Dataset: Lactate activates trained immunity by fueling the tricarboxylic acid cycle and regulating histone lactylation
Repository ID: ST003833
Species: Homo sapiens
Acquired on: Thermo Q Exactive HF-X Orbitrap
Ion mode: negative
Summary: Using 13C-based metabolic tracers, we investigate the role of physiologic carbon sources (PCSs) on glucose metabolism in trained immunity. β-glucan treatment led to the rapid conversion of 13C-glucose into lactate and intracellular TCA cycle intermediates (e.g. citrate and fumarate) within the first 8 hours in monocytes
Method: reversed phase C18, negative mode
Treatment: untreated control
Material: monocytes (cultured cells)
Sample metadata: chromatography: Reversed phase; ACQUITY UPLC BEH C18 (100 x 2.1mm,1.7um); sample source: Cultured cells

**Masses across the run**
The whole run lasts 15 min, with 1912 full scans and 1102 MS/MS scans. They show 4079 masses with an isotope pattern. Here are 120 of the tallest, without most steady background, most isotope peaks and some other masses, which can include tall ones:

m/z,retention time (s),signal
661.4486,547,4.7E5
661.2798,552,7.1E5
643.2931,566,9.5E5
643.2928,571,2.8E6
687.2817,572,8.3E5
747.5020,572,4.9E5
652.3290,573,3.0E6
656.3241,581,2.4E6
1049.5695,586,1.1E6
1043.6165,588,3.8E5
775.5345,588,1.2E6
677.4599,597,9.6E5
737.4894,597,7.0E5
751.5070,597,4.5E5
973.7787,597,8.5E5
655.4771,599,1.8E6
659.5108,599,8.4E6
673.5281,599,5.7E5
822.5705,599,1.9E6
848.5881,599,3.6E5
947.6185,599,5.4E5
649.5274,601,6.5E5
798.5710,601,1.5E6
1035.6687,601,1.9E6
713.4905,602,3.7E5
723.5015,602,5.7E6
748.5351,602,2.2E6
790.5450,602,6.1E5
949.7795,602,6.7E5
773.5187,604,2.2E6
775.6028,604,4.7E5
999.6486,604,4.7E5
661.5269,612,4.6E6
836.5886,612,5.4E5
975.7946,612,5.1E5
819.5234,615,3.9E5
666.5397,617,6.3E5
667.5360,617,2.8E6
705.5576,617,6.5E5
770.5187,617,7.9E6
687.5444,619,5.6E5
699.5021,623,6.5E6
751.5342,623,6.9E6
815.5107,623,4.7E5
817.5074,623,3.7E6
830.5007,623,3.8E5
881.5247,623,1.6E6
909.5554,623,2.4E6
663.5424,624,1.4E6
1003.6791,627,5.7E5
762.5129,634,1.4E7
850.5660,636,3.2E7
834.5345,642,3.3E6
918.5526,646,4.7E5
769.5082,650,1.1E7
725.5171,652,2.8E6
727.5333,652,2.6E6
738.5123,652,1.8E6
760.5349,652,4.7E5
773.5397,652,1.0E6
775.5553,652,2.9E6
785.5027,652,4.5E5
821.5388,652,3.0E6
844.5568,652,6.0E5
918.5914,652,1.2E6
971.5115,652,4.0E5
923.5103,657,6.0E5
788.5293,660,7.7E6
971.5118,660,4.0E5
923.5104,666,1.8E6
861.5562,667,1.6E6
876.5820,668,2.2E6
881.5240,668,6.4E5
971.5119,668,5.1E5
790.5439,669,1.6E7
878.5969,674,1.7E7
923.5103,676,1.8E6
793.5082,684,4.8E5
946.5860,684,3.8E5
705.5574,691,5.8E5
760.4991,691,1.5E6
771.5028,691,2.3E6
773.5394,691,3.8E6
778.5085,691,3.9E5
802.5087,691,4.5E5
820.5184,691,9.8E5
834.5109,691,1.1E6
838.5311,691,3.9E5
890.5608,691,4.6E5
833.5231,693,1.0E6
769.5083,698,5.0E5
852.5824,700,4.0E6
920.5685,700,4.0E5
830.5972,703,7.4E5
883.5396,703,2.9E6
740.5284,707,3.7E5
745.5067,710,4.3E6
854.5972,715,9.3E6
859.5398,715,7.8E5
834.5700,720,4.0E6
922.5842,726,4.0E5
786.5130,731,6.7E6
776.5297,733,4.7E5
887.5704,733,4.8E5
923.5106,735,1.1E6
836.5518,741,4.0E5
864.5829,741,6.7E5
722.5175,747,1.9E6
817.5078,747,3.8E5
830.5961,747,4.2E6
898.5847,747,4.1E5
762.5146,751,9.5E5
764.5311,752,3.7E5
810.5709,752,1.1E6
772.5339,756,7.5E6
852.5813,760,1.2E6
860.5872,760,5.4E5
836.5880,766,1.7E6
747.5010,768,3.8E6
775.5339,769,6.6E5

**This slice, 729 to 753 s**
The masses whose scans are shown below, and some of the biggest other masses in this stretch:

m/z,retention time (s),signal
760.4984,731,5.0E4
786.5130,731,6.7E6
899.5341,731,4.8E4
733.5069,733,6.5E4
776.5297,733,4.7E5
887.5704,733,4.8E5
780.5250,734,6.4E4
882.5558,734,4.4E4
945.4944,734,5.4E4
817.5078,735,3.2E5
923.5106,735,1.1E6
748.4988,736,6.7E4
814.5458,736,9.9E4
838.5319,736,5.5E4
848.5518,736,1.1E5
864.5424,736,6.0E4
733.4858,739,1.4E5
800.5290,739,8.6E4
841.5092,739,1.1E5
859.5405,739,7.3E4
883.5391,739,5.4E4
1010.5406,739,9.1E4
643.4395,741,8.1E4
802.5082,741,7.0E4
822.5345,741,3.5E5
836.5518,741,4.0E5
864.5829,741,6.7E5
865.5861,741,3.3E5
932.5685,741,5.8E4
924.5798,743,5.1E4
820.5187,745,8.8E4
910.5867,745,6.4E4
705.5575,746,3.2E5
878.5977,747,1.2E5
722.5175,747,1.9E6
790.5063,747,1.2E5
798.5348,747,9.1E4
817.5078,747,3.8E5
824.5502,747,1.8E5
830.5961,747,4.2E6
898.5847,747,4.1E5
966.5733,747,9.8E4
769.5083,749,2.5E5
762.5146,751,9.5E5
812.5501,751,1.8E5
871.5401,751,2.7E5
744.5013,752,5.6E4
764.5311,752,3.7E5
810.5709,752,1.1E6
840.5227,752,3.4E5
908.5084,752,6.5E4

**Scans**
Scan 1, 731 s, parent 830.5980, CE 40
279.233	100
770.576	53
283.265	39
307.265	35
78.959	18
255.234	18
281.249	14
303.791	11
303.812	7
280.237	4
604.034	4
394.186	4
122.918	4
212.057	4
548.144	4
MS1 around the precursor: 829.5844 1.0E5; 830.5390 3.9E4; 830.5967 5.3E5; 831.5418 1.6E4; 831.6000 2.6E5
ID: Fragments are those of a phosphatidylcholine. Mass fits PC 36:2, C44H84NO8P, as [M+HCOO]-.
Annotated peaks: m/z 770.576 C43H81NO8P- (loss of C2H4O2); m/z 307.265 C20H35O2-; m/z 283.265 C18H35O2-; m/z 281.249 C18H33O2-; m/z 279.233 C18H31O2-; m/z 255.234 C16H31O2-; m/z 78.959 O3P-

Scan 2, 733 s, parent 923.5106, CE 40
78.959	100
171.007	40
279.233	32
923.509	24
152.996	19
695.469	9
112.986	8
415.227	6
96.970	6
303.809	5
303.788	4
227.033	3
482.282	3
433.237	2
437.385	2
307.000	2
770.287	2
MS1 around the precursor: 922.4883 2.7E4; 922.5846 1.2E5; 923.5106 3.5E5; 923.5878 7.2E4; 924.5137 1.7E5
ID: Ion C45H81O15P2-, likely [M-H]- of C45H82O15P2; structure open. Class: Glycerophospholipids.
Annotated peaks: m/z 923.509 precursor; m/z 695.469 C39H68O8P-; m/z 279.233 C18H31O2-; m/z 171.007 C3H8O6P-; m/z 152.996 C3H6O5P-; m/z 96.970 H2O4P-; m/z 78.959 O3P-
Ranked candidates for C45H82O15P2 [M-H]-: CCCCCC=CCC=CCCCCCCCC(=O)OCC(COP(=O)(O)OCC(O)COP(=O)(O)OCC(O)CO)OC(=O)CCCCCCCC=CCC=CCCCCC (in silico), p=20%; CCCCCC=CCC=CCCCCCCCC(=O)OCC(O)COP(=O)(O)OCC(O)COP(=O)(O)OCC(O)COC(=O)CCCCCCCC=CCC=CCCCCC, p=9%; other, p=71%

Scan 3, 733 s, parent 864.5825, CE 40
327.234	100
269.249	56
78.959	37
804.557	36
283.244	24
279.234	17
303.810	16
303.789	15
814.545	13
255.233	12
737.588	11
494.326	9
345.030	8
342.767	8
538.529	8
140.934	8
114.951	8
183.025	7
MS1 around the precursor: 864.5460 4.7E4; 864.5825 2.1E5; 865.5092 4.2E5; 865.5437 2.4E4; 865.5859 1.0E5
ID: [M+HCOO]- of PC 17:0_22:6, C47H82NO8P (rule-based lipid annotation).
Annotated peaks: m/z 814.545 C47H77NO8P-; m/z 804.557 C46H79NO8P- (loss of C2H4O2); m/z 327.234 C22H31O2-; m/z 283.244 C21H31-; m/z 279.234 C18H31O2-; m/z 269.249 C17H33O2-; m/z 255.233 C16H31O2-; m/z 78.959 O3P-

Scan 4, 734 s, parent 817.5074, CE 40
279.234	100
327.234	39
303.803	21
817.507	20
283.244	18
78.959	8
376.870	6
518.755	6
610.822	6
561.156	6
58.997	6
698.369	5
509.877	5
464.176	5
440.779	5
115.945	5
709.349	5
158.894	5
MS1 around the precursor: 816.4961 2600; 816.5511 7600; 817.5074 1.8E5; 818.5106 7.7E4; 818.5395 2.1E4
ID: Tentative composition C46H74O10P-. Class: Glycerophospholipids. This scan alone may not settle the call.
Annotated peaks: m/z 817.507 precursor; m/z 327.234 C22H31O2-; m/z 283.244 C21H31-; m/z 279.234 C18H31O2-; m/z 78.959 O3P-

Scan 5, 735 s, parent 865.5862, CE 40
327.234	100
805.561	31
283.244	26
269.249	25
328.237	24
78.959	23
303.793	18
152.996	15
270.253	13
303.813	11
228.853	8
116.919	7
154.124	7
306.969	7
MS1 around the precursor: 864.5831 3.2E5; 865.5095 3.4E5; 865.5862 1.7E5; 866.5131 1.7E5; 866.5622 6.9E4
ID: Tentative composition C48H83NO10P-. The spectrum may be mixed.

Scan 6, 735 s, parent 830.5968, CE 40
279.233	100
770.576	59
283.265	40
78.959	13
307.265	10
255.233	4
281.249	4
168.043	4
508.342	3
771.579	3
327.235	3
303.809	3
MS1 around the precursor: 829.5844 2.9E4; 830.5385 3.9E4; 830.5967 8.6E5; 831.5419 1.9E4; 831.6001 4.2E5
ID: phosphatidylcholine; PC 18:0_18:2; C44H84NO8P; [M+HCOO]-.
Annotated peaks: m/z 307.265 C20H35O2-; m/z 283.265 C18H35O2-; m/z 281.249 C18H33O2-; m/z 279.233 C18H31O2-; m/z 255.233 C16H31O2-; m/z 78.959 O3P-

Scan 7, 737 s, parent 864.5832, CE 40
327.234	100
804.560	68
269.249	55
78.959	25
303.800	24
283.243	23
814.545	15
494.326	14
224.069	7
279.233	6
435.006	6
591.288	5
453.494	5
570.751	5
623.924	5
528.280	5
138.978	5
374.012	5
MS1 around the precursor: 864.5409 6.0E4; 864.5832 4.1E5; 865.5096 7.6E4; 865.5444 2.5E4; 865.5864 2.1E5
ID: Fragments are those of a phosphatidylcholine. Mass fits PC 17:0_22:6, C47H82NO8P, as [M+HCOO]-.
Annotated peaks: m/z 804.560 C46H79NO8P- (loss of C2H4O2); m/z 494.326 C24H49NO7P-; m/z 327.234 C22H31O2-; m/z 283.243 C21H31-; m/z 279.233 C18H31O2-; m/z 269.249 C17H33O2-; m/z 224.069 C7H15NO5P-; m/z 78.959 O3P-

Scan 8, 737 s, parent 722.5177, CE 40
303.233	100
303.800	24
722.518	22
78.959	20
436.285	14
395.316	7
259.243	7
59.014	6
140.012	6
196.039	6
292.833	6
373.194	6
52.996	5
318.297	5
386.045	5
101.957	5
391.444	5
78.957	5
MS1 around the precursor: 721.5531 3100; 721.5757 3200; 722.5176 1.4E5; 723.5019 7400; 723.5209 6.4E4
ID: Ion C41H73NO7P-, likely [M-H]- of C41H74NO7P; structure open. Class: Glycerophospholipids.
Annotated peaks: m/z 722.518 precursor; m/z 436.285 C21H43NO6P-; m/z 395.316 C24H43O4-; m/z 373.194 C22H30O3P-; m/z 303.233 C20H31O2-; m/z 259.243 C19H31-; m/z 196.039 C5H11NO5P-; m/z 140.012 C2H7NO4P-; m/z 78.959 O3P-; m/z 59.014 C2H3O2-

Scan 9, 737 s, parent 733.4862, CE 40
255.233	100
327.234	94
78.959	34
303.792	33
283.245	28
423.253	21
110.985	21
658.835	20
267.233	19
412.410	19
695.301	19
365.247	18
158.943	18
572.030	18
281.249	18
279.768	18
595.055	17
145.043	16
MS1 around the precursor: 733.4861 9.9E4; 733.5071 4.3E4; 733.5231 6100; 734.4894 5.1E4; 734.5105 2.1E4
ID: Ion C42H70O8P-, likely [M-H]- of C42H71O8P; structure open. Class: Glycerophospholipids.
Annotated peaks: m/z 412.410 C30H52-•; m/z 327.234 C22H31O2-; m/z 283.245 C21H31-; m/z 281.249 C18H33O2-; m/z 267.233 C17H31O2-; m/z 255.233 C16H31O2-; m/z 110.985 CH4O4P-; m/z 78.959 O3P-

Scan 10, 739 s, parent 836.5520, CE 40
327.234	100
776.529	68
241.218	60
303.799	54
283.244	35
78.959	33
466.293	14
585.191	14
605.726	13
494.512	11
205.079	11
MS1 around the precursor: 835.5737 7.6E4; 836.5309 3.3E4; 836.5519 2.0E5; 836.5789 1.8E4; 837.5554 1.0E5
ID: Fragments are those of a phosphatidylcholine. Mass fits PC 15:0_22:6, C45H78NO8P, as [M+HCOO]-.
Annotated peaks: m/z 776.529 C44H75NO8P- (loss of C2H4O2); m/z 466.293 C22H45NO7P-; m/z 327.234 C22H31O2-; m/z 283.244 C21H31-; m/z 241.218 C15H29O2-; m/z 78.959 O3P-

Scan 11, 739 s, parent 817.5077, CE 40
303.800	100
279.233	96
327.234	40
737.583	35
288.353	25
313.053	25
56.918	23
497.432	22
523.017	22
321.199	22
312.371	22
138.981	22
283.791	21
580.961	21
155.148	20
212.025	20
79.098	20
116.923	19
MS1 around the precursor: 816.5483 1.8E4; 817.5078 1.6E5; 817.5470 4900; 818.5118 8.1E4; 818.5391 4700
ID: Tentative composition C46H74O10P-. Much of the strong signal is not assigned to this ion.

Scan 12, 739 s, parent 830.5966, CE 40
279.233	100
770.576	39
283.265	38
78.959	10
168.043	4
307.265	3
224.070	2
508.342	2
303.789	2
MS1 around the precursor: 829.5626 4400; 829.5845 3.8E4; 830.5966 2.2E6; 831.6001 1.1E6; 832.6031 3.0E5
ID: Level 3: PC 18:0_18:2 | C44H84NO8P | [M+HCOO]-. Chain lengths come from the fragments; sn-positions and double-bond positions are open.
Annotated peaks: m/z 283.265 C18H35O2-; m/z 279.233 C18H31O2-; m/z 78.959 O3P-

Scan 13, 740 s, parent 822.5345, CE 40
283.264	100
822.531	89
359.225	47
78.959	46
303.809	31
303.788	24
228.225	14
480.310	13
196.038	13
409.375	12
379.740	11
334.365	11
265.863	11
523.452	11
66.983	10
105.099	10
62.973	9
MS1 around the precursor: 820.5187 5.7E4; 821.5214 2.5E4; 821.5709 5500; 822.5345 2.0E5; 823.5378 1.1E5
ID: Tentative composition C45H77NO10P-. Class: Glycerophospholipids.
Annotated peaks: m/z 822.531 precursor; m/z 359.225 C22H31O4-; m/z 283.264 C18H35O2-; m/z 196.038 C5H11NO5P-; m/z 78.959 O3P-

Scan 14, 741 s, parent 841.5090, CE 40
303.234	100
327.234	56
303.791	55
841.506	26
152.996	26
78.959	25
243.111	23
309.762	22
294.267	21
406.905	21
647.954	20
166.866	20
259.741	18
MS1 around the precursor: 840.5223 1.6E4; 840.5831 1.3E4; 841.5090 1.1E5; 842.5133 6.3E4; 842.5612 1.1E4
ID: Lipid: PG 20:4_22:6 (C48H75O10P, [M-H]-). Double-bond positions are not determined.
Annotated peaks: m/z 841.506 precursor; m/z 327.234 C22H31O2-; m/z 303.234 C20H31O2-; m/z 152.996 C3H6O5P-; m/z 78.959 O3P-

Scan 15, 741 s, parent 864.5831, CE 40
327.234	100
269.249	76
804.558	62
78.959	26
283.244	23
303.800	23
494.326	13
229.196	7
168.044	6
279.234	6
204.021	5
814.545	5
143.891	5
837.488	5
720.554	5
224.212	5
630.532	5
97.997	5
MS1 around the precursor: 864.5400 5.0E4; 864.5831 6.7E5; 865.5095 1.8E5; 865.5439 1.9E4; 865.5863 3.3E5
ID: [M+HCOO]- of PC 17:0_22:6, C47H82NO8P (rule-based lipid annotation).
Annotated peaks: m/z 804.558 C46H79NO8P- (loss of C2H4O2); m/z 630.532 C36H72NO7-; m/z 494.326 C24H49NO7P-; m/z 327.234 C22H31O2-; m/z 283.244 C21H31-; m/z 279.234 C18H31O2-; m/z 269.249 C17H33O2-; m/z 229.196 C17H25-; m/z 168.044 C4H11NO4P-; m/z 78.959 O3P-

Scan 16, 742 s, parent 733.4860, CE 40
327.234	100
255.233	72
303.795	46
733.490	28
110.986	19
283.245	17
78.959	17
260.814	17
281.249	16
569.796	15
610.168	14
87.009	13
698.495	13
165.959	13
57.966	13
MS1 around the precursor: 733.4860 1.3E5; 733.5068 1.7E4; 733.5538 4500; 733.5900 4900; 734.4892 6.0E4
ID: [M-H]- of C42H71O8P; probably CCC=CCC=CCC=CCC=CCC=CCC=CCCC(=O)OC(COC(=O)CCCCCCCCCCCCCCC)COP(=O)(O)OC or a near isomer. Class: Glycerophospholipids.
Annotated peaks: m/z 733.490 precursor; m/z 327.234 C22H31O2-; m/z 283.245 C21H31-; m/z 281.249 C18H33O2-; m/z 255.233 C16H31O2-; m/z 110.986 CH4O4P-; m/z 87.009 C3H3O3-; m/z 78.959 O3P-
Ranked candidates for C42H71O8P [M-H]-: CCC=CCC=CCC=CCC=CCC=CCC=CCCC(=O)OC(COC(=O)CCCCCCCCCCCCCCC)COP(=O)(O)OC, p=8%; CCC=CCC=CCC=CCC=CCC=CCC=CCCC(=O)OC(COC(=O)CCCCCCCCCCCCCC)COP(=O)(O)OCC, p=6%; CCC=CCC=CCC=CCC=CCC=CCCCC(=O)OC(COC(=O)CCCCCCCC=CCCCCCCCC)COP(=O)(O)OC, p=4%; other, p=82%

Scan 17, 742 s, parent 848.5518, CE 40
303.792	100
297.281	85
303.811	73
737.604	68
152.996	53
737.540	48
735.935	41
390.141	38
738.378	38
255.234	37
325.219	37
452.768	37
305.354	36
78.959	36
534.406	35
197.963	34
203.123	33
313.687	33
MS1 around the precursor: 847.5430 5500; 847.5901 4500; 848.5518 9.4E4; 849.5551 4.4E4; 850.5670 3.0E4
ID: Tentative composition C47H79NO10P-. Much of the strong signal is not assigned to this ion.

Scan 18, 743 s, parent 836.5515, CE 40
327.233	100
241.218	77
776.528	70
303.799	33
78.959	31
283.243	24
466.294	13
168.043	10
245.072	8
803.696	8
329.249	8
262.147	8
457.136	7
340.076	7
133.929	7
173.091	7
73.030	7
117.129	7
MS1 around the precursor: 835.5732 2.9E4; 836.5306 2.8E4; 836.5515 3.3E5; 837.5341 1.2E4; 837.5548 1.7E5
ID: Level 3: PC 15:0_22:6 | C45H78NO8P | [M+HCOO]-.
Annotated peaks: m/z 776.528 C44H75NO8P- (loss of C2H4O2); m/z 466.294 C22H45NO7P-; m/z 329.249 C22H33O2-; m/z 327.233 C22H31O2-; m/z 283.243 C21H31-; m/z 241.218 C15H29O2-; m/z 168.043 C4H11NO4P-; m/z 117.129 C7H17O-; m/z 78.959 O3P-; m/z 73.030 C3H5O2-

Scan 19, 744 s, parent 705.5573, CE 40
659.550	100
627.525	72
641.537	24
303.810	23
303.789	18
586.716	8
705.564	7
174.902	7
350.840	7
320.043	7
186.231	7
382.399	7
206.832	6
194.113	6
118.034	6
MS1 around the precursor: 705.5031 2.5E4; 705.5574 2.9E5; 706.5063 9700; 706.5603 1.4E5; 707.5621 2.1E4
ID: Precursor loses CH2O2 to 659.550, CH2O2 + H2O to 641.537.

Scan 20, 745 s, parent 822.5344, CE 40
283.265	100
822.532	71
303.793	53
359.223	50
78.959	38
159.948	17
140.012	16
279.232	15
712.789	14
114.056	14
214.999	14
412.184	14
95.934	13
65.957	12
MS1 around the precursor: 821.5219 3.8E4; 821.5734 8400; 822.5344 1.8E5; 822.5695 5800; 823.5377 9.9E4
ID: Tentative composition C45H77NO10P-. Class: Glycerophospholipids.
Annotated peaks: m/z 822.532 precursor; m/z 359.223 C22H31O4-; m/z 283.265 C18H35O2-; m/z 279.232 C18H31O2-; m/z 140.012 C2H7NO4P-; m/z 114.056 C5H8NO2-; m/z 78.959 O3P-

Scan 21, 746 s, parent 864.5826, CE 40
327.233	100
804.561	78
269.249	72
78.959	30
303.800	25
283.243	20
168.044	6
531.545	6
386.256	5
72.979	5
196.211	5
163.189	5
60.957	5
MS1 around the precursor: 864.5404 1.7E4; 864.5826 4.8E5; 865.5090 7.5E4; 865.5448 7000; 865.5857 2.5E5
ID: Fragments are those of a phosphatidylcholine. Mass fits PC 17:0_22:6, C47H82NO8P, as [M+HCOO]-.
Annotated peaks: m/z 386.256 C20H36NO6-; m/z 327.233 C22H31O2-; m/z 283.243 C21H31-; m/z 269.249 C17H33O2-; m/z 168.044 C4H11NO4P-; m/z 78.959 O3P-

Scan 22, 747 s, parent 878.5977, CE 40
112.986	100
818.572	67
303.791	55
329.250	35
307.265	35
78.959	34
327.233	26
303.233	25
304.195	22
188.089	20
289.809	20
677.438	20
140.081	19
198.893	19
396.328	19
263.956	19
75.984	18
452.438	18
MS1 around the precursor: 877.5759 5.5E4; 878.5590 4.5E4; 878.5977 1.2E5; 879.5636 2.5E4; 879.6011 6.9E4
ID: [M+HCOO]- of PC 20:2_20:4, C48H84NO8P (rule-based lipid annotation).
Annotated peaks: m/z 818.572 C47H81NO8P- (loss of C2H4O2); m/z 452.438 C33H56-•; m/z 396.328 C27H42NO-; m/z 329.250 C22H33O2-; m/z 307.265 C20H35O2-; m/z 303.233 C20H31O2-; m/z 78.959 O3P-

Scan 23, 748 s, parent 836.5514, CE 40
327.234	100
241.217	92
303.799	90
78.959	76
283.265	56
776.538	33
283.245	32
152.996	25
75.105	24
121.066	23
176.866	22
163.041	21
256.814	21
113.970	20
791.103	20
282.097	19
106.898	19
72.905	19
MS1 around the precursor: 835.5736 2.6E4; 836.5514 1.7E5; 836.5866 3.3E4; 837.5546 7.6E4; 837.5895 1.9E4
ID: Tentative composition C46H79NO10P-. Class: Glycerophospholipids.
Annotated peaks: m/z 776.538 C45H77O8P-•; m/z 327.234 C22H31O2-; m/z 283.265 C18H35O2-; m/z 241.217 C15H29O2-; m/z 163.041 C9H7O3-; m/z 152.996 C3H6O5P-; m/z 121.066 C8H9O-; m/z 78.959 O3P-

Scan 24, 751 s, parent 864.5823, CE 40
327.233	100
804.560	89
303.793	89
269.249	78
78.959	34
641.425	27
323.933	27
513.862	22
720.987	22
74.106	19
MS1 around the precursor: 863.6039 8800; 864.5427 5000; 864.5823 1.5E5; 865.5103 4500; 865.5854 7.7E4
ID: Level 3: PC 17:0_22:6 | C47H82NO8P | [M+HCOO]-.
Annotated peaks: m/z 804.560 C46H79NO8P- (loss of C2H4O2); m/z 327.233 C22H31O2-; m/z 269.249 C17H33O2-; m/z 78.959 O3P-

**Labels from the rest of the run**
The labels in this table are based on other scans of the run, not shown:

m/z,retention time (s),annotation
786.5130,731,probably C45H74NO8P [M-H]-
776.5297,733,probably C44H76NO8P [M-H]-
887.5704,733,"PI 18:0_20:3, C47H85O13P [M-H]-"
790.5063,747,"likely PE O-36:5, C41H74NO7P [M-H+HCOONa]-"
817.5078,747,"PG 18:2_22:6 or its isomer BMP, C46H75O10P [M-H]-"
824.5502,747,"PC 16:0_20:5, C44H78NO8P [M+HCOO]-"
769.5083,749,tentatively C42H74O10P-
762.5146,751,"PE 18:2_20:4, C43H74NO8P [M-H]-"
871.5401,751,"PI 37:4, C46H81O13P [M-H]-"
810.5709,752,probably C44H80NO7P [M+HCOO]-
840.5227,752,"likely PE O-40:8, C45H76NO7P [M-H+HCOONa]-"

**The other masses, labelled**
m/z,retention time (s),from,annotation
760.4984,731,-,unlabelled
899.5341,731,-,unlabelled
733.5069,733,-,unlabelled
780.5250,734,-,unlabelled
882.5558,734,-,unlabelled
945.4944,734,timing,probably [M+Na-2H]- of the molecule that gives 923.5106 (C45H82O15P2)
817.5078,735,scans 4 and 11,tentatively C46H74O10P-
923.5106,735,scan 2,probably C45H82O15P2 [M-H]-
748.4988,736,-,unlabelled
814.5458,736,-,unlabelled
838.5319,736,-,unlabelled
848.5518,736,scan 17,tentatively C47H79NO10P- (the spectrum may be mixed)
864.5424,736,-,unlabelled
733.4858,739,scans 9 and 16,"likely CCC=CCC=CCC=CCC=CCC=CCC=CCCC(=O)OC(COC(=O)CCCCCCCCCCCCCCC)COP(=O)(O)OC or an isomer, C42H71O8P [M-H]-"
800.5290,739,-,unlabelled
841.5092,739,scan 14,"PG 20:4_22:6 or its isomer BMP, C48H75O10P [M-H]-"
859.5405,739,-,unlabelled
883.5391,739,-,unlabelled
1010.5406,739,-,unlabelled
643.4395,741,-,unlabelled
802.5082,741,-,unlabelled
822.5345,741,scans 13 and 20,tentatively C45H77NO10P-
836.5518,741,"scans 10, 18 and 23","PC 15:0_22:6, C45H78NO8P [M+HCOO]-"
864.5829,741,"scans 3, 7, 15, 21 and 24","PC 17:0_22:6, C47H82NO8P [M+HCOO]-"
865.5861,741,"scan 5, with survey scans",probably an isotope peak of 864.5829
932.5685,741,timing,probably [M+HCOO+HCOONa]- of the molecule that gives 864.5829 (PC 17:0_22:6)
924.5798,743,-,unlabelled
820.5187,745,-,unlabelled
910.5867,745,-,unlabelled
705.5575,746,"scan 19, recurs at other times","unlabelled (perhaps background, or a peak's tail)"
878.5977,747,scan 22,"PC 20:2_20:4, C48H84NO8P [M+HCOO]-"
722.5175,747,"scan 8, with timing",probably [M-H]- of the molecule that gives 790.5063 (likely PE O-36:5)
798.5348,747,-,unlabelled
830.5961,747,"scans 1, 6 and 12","PC 36:2, C44H84NO8P [M+HCOO]-"
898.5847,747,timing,probably [M+HCOO+HCOONa]- of the molecule that gives 830.5961 (PC 36:2)
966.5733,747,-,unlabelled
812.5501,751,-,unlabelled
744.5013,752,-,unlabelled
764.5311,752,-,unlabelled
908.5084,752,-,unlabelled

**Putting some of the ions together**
- At 735 s, 2 masses probably come from one molecule, C45H82O15P2: 923.5106 [M-H]- and 945.4944 [M+Na-2H]-.
- At 741 s, 2 masses probably come from one molecule, PC 17:0_22:6 (C47H82NO8P): 864.5829 [M+HCOO]- and 932.5685 [M+HCOO+HCOONa]-.
- At 747 s, 2 masses probably come from one molecule, PC 36:2 (C44H84NO8P): 830.5961 [M+HCOO]- and 898.5847 [M+HCOO+HCOONa]-.
- At 747 s, 2 masses probably come from one molecule, likely PE O-36:5 (C41H74NO7P): 790.5063 [M-H+HCOONa]- and 722.5175 [M-H]-.